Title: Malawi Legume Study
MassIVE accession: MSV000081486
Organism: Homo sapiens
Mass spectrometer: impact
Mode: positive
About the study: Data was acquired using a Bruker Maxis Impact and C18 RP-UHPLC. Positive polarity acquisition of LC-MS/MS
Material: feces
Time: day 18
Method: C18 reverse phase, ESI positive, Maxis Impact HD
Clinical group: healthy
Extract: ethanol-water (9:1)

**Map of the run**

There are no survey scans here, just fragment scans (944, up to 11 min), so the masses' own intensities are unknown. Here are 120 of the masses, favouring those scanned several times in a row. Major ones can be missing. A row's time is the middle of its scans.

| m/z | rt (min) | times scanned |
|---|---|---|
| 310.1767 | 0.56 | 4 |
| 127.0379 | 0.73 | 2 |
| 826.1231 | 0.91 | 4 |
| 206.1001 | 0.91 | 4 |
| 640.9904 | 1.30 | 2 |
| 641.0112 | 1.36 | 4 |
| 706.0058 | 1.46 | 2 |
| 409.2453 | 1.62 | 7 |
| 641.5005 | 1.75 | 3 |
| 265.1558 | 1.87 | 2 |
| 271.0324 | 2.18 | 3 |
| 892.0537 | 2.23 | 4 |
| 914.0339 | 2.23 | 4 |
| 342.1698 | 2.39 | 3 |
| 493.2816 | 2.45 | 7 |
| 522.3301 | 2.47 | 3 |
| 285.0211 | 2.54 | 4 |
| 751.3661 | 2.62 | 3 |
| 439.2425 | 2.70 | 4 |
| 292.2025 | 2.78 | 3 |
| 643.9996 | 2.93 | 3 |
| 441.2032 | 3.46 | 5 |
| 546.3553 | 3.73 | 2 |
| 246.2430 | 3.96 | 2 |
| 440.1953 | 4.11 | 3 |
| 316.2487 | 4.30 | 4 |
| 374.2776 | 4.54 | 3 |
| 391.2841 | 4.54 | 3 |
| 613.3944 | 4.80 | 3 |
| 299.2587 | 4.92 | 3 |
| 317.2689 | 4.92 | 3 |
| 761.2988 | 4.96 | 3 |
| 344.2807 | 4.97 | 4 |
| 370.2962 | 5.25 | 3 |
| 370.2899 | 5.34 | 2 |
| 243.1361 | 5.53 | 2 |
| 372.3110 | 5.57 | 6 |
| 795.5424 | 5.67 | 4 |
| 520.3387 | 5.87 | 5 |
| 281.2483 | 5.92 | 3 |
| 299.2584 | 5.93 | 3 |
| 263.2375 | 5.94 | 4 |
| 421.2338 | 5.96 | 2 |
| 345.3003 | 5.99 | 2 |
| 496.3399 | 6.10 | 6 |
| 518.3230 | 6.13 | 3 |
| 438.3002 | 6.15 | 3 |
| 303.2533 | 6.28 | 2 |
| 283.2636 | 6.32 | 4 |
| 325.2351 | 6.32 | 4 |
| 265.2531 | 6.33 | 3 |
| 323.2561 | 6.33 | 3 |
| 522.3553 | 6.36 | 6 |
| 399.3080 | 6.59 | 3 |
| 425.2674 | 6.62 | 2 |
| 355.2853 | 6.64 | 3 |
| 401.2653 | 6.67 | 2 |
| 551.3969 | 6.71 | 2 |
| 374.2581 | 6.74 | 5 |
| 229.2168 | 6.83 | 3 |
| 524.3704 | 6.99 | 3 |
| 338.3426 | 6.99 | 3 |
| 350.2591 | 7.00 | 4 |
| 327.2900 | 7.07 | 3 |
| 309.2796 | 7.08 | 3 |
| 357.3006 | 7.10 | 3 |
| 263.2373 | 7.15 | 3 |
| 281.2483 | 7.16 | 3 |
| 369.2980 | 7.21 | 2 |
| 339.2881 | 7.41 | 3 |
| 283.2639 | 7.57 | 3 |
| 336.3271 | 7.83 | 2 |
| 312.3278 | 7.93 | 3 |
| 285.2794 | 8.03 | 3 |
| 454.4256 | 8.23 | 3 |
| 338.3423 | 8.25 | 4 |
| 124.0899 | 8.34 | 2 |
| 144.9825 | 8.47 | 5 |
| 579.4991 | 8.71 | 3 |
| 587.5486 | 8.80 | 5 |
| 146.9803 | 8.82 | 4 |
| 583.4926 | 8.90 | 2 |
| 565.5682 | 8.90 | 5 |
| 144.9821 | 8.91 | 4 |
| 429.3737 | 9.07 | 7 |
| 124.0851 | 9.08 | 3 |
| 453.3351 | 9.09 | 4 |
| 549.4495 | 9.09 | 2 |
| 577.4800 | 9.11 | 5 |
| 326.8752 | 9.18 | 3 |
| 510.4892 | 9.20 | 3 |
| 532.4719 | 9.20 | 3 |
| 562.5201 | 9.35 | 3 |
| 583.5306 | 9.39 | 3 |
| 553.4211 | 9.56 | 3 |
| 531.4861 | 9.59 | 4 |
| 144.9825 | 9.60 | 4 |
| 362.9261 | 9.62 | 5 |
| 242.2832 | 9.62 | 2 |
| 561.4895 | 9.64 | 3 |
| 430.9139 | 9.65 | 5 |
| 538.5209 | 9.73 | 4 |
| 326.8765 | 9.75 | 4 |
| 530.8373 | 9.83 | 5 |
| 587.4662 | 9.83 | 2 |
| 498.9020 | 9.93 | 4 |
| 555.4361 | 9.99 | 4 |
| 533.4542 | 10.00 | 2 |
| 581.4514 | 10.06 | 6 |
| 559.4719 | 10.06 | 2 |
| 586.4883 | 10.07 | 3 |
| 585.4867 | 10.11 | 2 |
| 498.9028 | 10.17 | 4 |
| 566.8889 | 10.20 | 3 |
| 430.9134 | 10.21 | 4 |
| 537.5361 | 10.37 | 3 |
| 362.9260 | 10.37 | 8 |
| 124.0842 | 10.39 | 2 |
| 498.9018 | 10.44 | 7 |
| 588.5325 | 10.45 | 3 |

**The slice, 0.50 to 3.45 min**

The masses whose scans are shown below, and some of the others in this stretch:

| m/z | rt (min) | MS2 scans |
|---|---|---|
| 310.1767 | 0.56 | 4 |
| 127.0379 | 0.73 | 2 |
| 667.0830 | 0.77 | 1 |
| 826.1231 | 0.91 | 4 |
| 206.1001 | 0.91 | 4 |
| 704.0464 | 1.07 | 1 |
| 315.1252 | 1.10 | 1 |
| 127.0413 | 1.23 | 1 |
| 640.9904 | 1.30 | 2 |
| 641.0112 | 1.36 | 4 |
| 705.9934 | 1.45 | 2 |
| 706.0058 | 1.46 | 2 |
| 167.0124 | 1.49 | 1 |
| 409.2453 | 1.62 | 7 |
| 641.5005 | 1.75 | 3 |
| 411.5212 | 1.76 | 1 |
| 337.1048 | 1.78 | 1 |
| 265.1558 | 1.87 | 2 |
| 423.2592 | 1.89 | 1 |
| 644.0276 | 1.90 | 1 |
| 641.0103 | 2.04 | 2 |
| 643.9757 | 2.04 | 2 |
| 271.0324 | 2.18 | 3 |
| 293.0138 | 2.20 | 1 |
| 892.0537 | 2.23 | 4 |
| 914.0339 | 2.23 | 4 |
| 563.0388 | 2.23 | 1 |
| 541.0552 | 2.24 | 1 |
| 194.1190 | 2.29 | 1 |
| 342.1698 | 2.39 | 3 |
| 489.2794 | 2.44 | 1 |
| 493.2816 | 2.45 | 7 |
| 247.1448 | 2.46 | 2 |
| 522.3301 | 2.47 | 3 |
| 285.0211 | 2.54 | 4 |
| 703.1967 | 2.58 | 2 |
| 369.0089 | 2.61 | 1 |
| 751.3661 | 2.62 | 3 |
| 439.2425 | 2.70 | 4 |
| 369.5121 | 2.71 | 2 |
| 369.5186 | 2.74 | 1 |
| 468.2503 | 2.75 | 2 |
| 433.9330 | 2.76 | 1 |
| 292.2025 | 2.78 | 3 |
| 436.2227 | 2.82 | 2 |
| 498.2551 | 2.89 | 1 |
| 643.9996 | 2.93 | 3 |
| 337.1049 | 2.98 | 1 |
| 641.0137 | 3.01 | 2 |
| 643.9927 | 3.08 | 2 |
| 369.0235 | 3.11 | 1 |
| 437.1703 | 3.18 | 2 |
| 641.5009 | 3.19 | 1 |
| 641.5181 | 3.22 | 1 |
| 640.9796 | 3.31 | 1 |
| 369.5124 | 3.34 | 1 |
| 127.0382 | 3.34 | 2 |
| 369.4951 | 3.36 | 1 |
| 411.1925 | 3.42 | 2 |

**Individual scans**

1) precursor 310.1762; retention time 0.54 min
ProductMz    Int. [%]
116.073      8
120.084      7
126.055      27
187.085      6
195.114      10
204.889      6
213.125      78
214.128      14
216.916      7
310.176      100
Tentative composition C15H24N3O4+. A better scan would help confirm this. Estimated probability 0.72.
Possible structures for C15H23N3O4 [M+H]+ (probability): 14% Pro-Pro-Pro, O=C(O)C1CCCN1C(=O)C1CCCN1C(=O)C1CCCN1 | 86% other

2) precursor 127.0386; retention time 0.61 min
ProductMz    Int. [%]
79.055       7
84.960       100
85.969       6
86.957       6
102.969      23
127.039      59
Tentative composition C6H7O3+. A better scan would help confirm this. Some main peaks are unassigned, so the spectrum may be mixed.

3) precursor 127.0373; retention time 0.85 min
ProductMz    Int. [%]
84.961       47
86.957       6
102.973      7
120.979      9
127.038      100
Likely inorganic or metal-containing ion. Estimated probability 0.80.

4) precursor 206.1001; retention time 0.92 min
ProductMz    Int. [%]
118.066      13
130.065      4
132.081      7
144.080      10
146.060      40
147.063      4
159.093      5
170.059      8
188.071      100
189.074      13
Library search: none. Formula: undetermined. Fragments with one fitting formula: 132.081 C9H10N+, 118.066 C8H8N+.

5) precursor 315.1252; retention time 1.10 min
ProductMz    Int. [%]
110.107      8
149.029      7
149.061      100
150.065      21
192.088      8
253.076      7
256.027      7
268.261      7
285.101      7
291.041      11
Tentative composition C18H19O5+. A better scan would help confirm this. Some main peaks are unassigned, so the spectrum may be mixed.

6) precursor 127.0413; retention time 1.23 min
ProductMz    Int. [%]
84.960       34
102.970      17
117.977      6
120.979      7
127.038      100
Likely inorganic or metal-containing ion. A better scan would help confirm this. Estimated probability 0.63.

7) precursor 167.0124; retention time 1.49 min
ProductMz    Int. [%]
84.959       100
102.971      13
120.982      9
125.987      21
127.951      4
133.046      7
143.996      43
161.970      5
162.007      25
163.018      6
Likely inorganic or metal-containing ion. Estimated probability 0.80.

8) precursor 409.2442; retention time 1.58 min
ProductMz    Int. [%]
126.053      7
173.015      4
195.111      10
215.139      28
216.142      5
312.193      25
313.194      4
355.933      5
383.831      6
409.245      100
Tentative composition C20H33N4O5+. Estimated probability 0.54.
Possible structures for C20H32N4O5 [M+H]+ (probability): 12% CC(C)C(NC(=O)C1CCCN1C(=O)C1CCCN1C(=O)C1CCCN1)C(=O)O (in silico) | 88% other

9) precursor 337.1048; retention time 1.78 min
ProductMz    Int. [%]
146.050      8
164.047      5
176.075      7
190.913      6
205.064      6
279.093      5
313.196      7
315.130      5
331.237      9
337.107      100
Tentative composition C18H18NaO5+. This ion alone may not settle the call.

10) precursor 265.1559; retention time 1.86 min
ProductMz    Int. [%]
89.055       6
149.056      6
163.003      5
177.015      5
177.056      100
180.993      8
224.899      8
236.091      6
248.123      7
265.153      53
Ion formula C14H21N2O3+; adduct and structure open. A better scan would help confirm this. Some main peaks are unassigned, so the spectrum may be mixed.

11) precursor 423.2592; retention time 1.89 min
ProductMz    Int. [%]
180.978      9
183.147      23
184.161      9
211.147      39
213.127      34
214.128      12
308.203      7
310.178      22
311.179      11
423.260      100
Ion formula C21H35N4O5+; adduct and structure open. A better scan would help confirm this.

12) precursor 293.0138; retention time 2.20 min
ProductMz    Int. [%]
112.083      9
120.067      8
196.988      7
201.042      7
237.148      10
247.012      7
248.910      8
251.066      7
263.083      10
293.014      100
Tentative composition C9H10N4NaO2S2+. A better scan would help confirm this.

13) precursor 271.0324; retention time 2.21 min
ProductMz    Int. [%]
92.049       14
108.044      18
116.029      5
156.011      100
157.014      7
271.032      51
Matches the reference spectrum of sulfamethizole. Formula C9H10N4O2S2, ion [M+H]+, structure Cc1nnc(NS(=O)(=O)c2ccc(N)cc2)s1.

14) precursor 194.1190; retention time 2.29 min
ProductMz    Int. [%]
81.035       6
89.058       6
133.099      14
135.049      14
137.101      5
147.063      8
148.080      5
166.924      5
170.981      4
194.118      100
Tentative composition C11H16NO2+. A better scan would help confirm this.

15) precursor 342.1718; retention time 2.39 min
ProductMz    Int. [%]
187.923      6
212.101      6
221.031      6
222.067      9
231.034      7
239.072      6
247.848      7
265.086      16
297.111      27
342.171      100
Ion formula C20H24NO4+; adduct and structure open.

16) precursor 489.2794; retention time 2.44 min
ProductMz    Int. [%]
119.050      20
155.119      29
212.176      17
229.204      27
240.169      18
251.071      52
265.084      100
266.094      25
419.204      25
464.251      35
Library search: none. Formula: undetermined. Fragments with one fitting formula: 155.119 C8H15N2O+.

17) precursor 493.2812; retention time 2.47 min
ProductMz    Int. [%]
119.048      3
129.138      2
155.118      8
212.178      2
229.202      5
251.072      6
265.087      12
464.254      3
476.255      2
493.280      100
Ion C28H37N4O4+, likely [M+H]+ of C28H36N4O4; structure open. Estimated probability 0.91.
Possible structures for C28H36N4O4 [M+H]+ (probability): 27% O=C1C2c3cc(ccc3OC2c2ccc(O)cc2)C2CC(O)=NCCCN1CCCCNCCCN2 | 15% O=C1CC2NCCCNCCCCN(CCCN1)C(=O)C=Cc1ccc(O)c(c1)Oc1ccc2cc1 | 14% O=C1CC2NCCCNCCCCN(CCCN1)C(=O)C1c3c(cccc32)OC1c1ccc(O)cc1 | 44% other

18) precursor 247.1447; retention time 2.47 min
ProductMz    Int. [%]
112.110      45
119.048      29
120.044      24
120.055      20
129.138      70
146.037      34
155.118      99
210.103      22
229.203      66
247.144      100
Tentative composition C14H19N2O2+. A better scan would help confirm this.

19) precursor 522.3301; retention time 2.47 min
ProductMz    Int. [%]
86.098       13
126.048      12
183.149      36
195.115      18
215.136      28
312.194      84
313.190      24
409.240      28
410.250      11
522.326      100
Ion C26H44N5O6+, likely [M+H]+ of C26H43N5O6; structure open. A better scan would help confirm this. Estimated probability 0.91.
Possible structures for C26H43N5O6 [M+H]+ (probability): 8% CCC(C)C(N)C(=O)N1CCCC1C(=O)N1CCCC1C(=O)N1CCCC1C(=O)NC(C(=O)O)C(C)C (in silico) | 7% CC(C)CC(N)C(=O)N1CCCC1C(=O)N1CCCC1C(=O)N1CCCC1C(=O)NC(C(=O)O)C(C)C (in silico) | 85% other

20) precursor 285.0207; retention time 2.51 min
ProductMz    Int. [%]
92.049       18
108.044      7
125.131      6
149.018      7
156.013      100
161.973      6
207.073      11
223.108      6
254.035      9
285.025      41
Ion formula C10H10ClN4O2S+; adduct and structure open.

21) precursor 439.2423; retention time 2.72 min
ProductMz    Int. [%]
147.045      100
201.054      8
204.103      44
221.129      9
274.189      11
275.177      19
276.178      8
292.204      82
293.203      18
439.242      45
[M+H]+ of C25H31N3O4; a weak lead is Dicoumaroyl Spermidine, O=C(C=Cc1ccc(O)cc1)NCCCCNCCCNC(=O)C=Cc1ccc(O)cc1 or something close to it. The selected precursor is its M+1 isotope peak. Estimated probability 0.70.

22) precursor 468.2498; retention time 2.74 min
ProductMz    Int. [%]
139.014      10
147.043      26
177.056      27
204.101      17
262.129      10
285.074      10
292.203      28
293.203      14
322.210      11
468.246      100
Ion C26H34N3O5+, likely [M+H]+ of C26H33N3O5; structure open. Estimated probability 0.73.
Possible structures for C26H33N3O5 [M+H]+ (probability): 9% COc1cc(C=CC(=O)N(CCCN)CCCCNC(=O)C=Cc2ccc(O)cc2)ccc1O | 8% COc1cc(C=CC(=O)N(CCCCN)CCCNC(=O)C=Cc2ccc(O)cc2)ccc1O | 6% COc1cc(C=CC(=O)NCCCCNCCCNC(=O)C=Cc2ccc(O)cc2)ccc1O | 6% COc1cc(C=CC(=O)NCCCCN(CCCN)C(=O)C=Cc2ccc(O)cc2)ccc1O | 71% other

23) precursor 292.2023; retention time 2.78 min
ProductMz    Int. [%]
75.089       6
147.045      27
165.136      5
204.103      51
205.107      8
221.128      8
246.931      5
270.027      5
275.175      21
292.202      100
Ion C16H26N3O2+, likely [M+H]+ of C16H25N3O2; structure open. A better scan would help confirm this. Estimated probability 0.87.
Possible structures for C16H25N3O2 [M+H]+ (probability): 9% NCCCCNCCCNC(=O)C=Cc1ccc(O)cc1 (in silico) | 4% NCCCCNCCCNC(=O)C=Cc1cccc(O)c1 (in silico) | 4% p-Coumaroyl spermidine, NCCCNCCCCNC(=O)C=Cc1ccc(O)cc1 | 83% other

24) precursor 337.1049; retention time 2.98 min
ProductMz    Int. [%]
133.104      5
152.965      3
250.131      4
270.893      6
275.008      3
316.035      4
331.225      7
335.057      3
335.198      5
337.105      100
Ion formula C18H18NaO5+; adduct and structure open. This ion alone may not settle the call.

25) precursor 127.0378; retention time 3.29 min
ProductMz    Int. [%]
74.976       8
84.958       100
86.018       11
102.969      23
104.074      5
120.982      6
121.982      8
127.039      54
Likely inorganic or metal-containing ion. Estimated probability 0.80.

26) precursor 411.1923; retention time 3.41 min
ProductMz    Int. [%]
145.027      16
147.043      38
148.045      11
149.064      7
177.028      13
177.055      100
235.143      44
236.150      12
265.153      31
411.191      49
[M+H]+ of C23H26N2O5; best candidate, uncertain: COc1cc(C=CC(=O)NCCCCNC(=O)C=Cc2ccc(O)cc2)ccc1O. Estimated probability 0.67. Class: Cinnamic acids and derivatives.
Possible structures for C23H26N2O5 [M+H]+ (probability): 67% COc1cc(C=CC(=O)NCCCCNC(=O)C=Cc2ccc(O)cc2)ccc1O | 7% Coumaroyl feruloylputrescine, COc1cc(C=CC(=O)N(CCCCN)C(=O)C=Cc2ccc(O)cc2)ccc1O | 26% other

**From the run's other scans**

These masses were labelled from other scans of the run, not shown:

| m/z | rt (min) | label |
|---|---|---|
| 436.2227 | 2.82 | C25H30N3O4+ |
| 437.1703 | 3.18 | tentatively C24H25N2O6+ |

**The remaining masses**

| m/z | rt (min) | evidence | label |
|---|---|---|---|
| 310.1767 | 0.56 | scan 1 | tentatively C15H24N3O4+ |
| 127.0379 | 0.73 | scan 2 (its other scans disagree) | tentatively C6H7O3+ (the spectrum may be mixed) |
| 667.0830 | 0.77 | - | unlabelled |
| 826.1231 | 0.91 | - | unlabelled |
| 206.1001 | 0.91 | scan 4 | unlabelled |
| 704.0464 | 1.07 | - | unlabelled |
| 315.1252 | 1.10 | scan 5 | tentatively C18H19O5+ (the spectrum may be mixed) |
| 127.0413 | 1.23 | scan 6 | probably an inorganic or metal-containing ion |
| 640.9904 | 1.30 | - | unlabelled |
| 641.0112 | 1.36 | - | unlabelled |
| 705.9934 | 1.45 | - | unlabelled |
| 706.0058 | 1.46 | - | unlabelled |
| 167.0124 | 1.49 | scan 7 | probably an inorganic or metal-containing ion |
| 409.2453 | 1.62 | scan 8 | tentatively C20H33N4O5+ |
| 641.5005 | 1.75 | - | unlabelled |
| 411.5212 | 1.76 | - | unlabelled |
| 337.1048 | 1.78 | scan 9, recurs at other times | tentatively C18H18NaO5+ (perhaps background, or a peak's tail) |
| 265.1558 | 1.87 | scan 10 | probably C14H21N2O3+ (the spectrum may be mixed) |
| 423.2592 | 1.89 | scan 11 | probably C21H35N4O5+ |
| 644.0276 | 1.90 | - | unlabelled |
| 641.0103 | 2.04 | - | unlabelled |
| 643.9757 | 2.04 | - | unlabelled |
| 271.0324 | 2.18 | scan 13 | putatively sulfamethizole, C9H10N4O2S2 [M+H]+, often an added standard |
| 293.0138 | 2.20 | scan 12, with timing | probably [M+Na]+ of the molecule that gives 271.0324 (putatively sulfamethizole), often an added standard |
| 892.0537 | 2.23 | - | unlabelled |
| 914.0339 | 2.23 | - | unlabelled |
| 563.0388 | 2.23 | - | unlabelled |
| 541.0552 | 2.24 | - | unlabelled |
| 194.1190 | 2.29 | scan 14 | tentatively C11H16NO2+ |
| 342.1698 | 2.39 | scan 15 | probably C20H24NO4+ |
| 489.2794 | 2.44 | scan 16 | unlabelled |
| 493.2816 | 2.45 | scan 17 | probably C28H36N4O4 [M+H]+ |
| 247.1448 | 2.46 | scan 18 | tentatively C14H19N2O2+ |
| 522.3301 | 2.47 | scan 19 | probably C26H43N5O6 [M+H]+ |
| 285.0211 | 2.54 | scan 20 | probably C10H10ClN4O2S+ |
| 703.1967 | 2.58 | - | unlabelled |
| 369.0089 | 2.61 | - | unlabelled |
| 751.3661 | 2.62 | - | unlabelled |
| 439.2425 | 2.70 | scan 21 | perhaps an isotope peak of C25H32N3O4+ |
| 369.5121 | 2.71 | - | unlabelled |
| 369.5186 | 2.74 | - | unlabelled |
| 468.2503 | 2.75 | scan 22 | probably C26H33N3O5 [M+H]+ |
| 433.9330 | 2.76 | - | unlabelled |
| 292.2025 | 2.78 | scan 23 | probably C16H25N3O2 [M+H]+ |
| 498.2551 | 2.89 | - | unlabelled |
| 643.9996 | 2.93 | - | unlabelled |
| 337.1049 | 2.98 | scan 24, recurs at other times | probably C18H18NaO5+ (perhaps background, or a peak's tail) |
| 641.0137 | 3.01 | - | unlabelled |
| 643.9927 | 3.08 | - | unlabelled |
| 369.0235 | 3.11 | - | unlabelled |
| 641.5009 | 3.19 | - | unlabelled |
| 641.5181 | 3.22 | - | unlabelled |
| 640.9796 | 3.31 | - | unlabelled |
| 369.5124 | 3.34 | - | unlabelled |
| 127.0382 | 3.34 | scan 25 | probably an inorganic or metal-containing ion |
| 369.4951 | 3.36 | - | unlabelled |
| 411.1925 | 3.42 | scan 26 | tentatively COc1cc(C=CC(=O)NCCCCNC(=O)C=Cc2ccc(O)cc2)ccc1O, C23H26N2O5 [M+H]+ |

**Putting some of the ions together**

- At 2.18 min, 2 masses probably come from one molecule, putatively sulfamethizole (C9H10N4O2S2), often an added standard: 271.0324 [M+H]+ and 293.0138 [M+Na]+.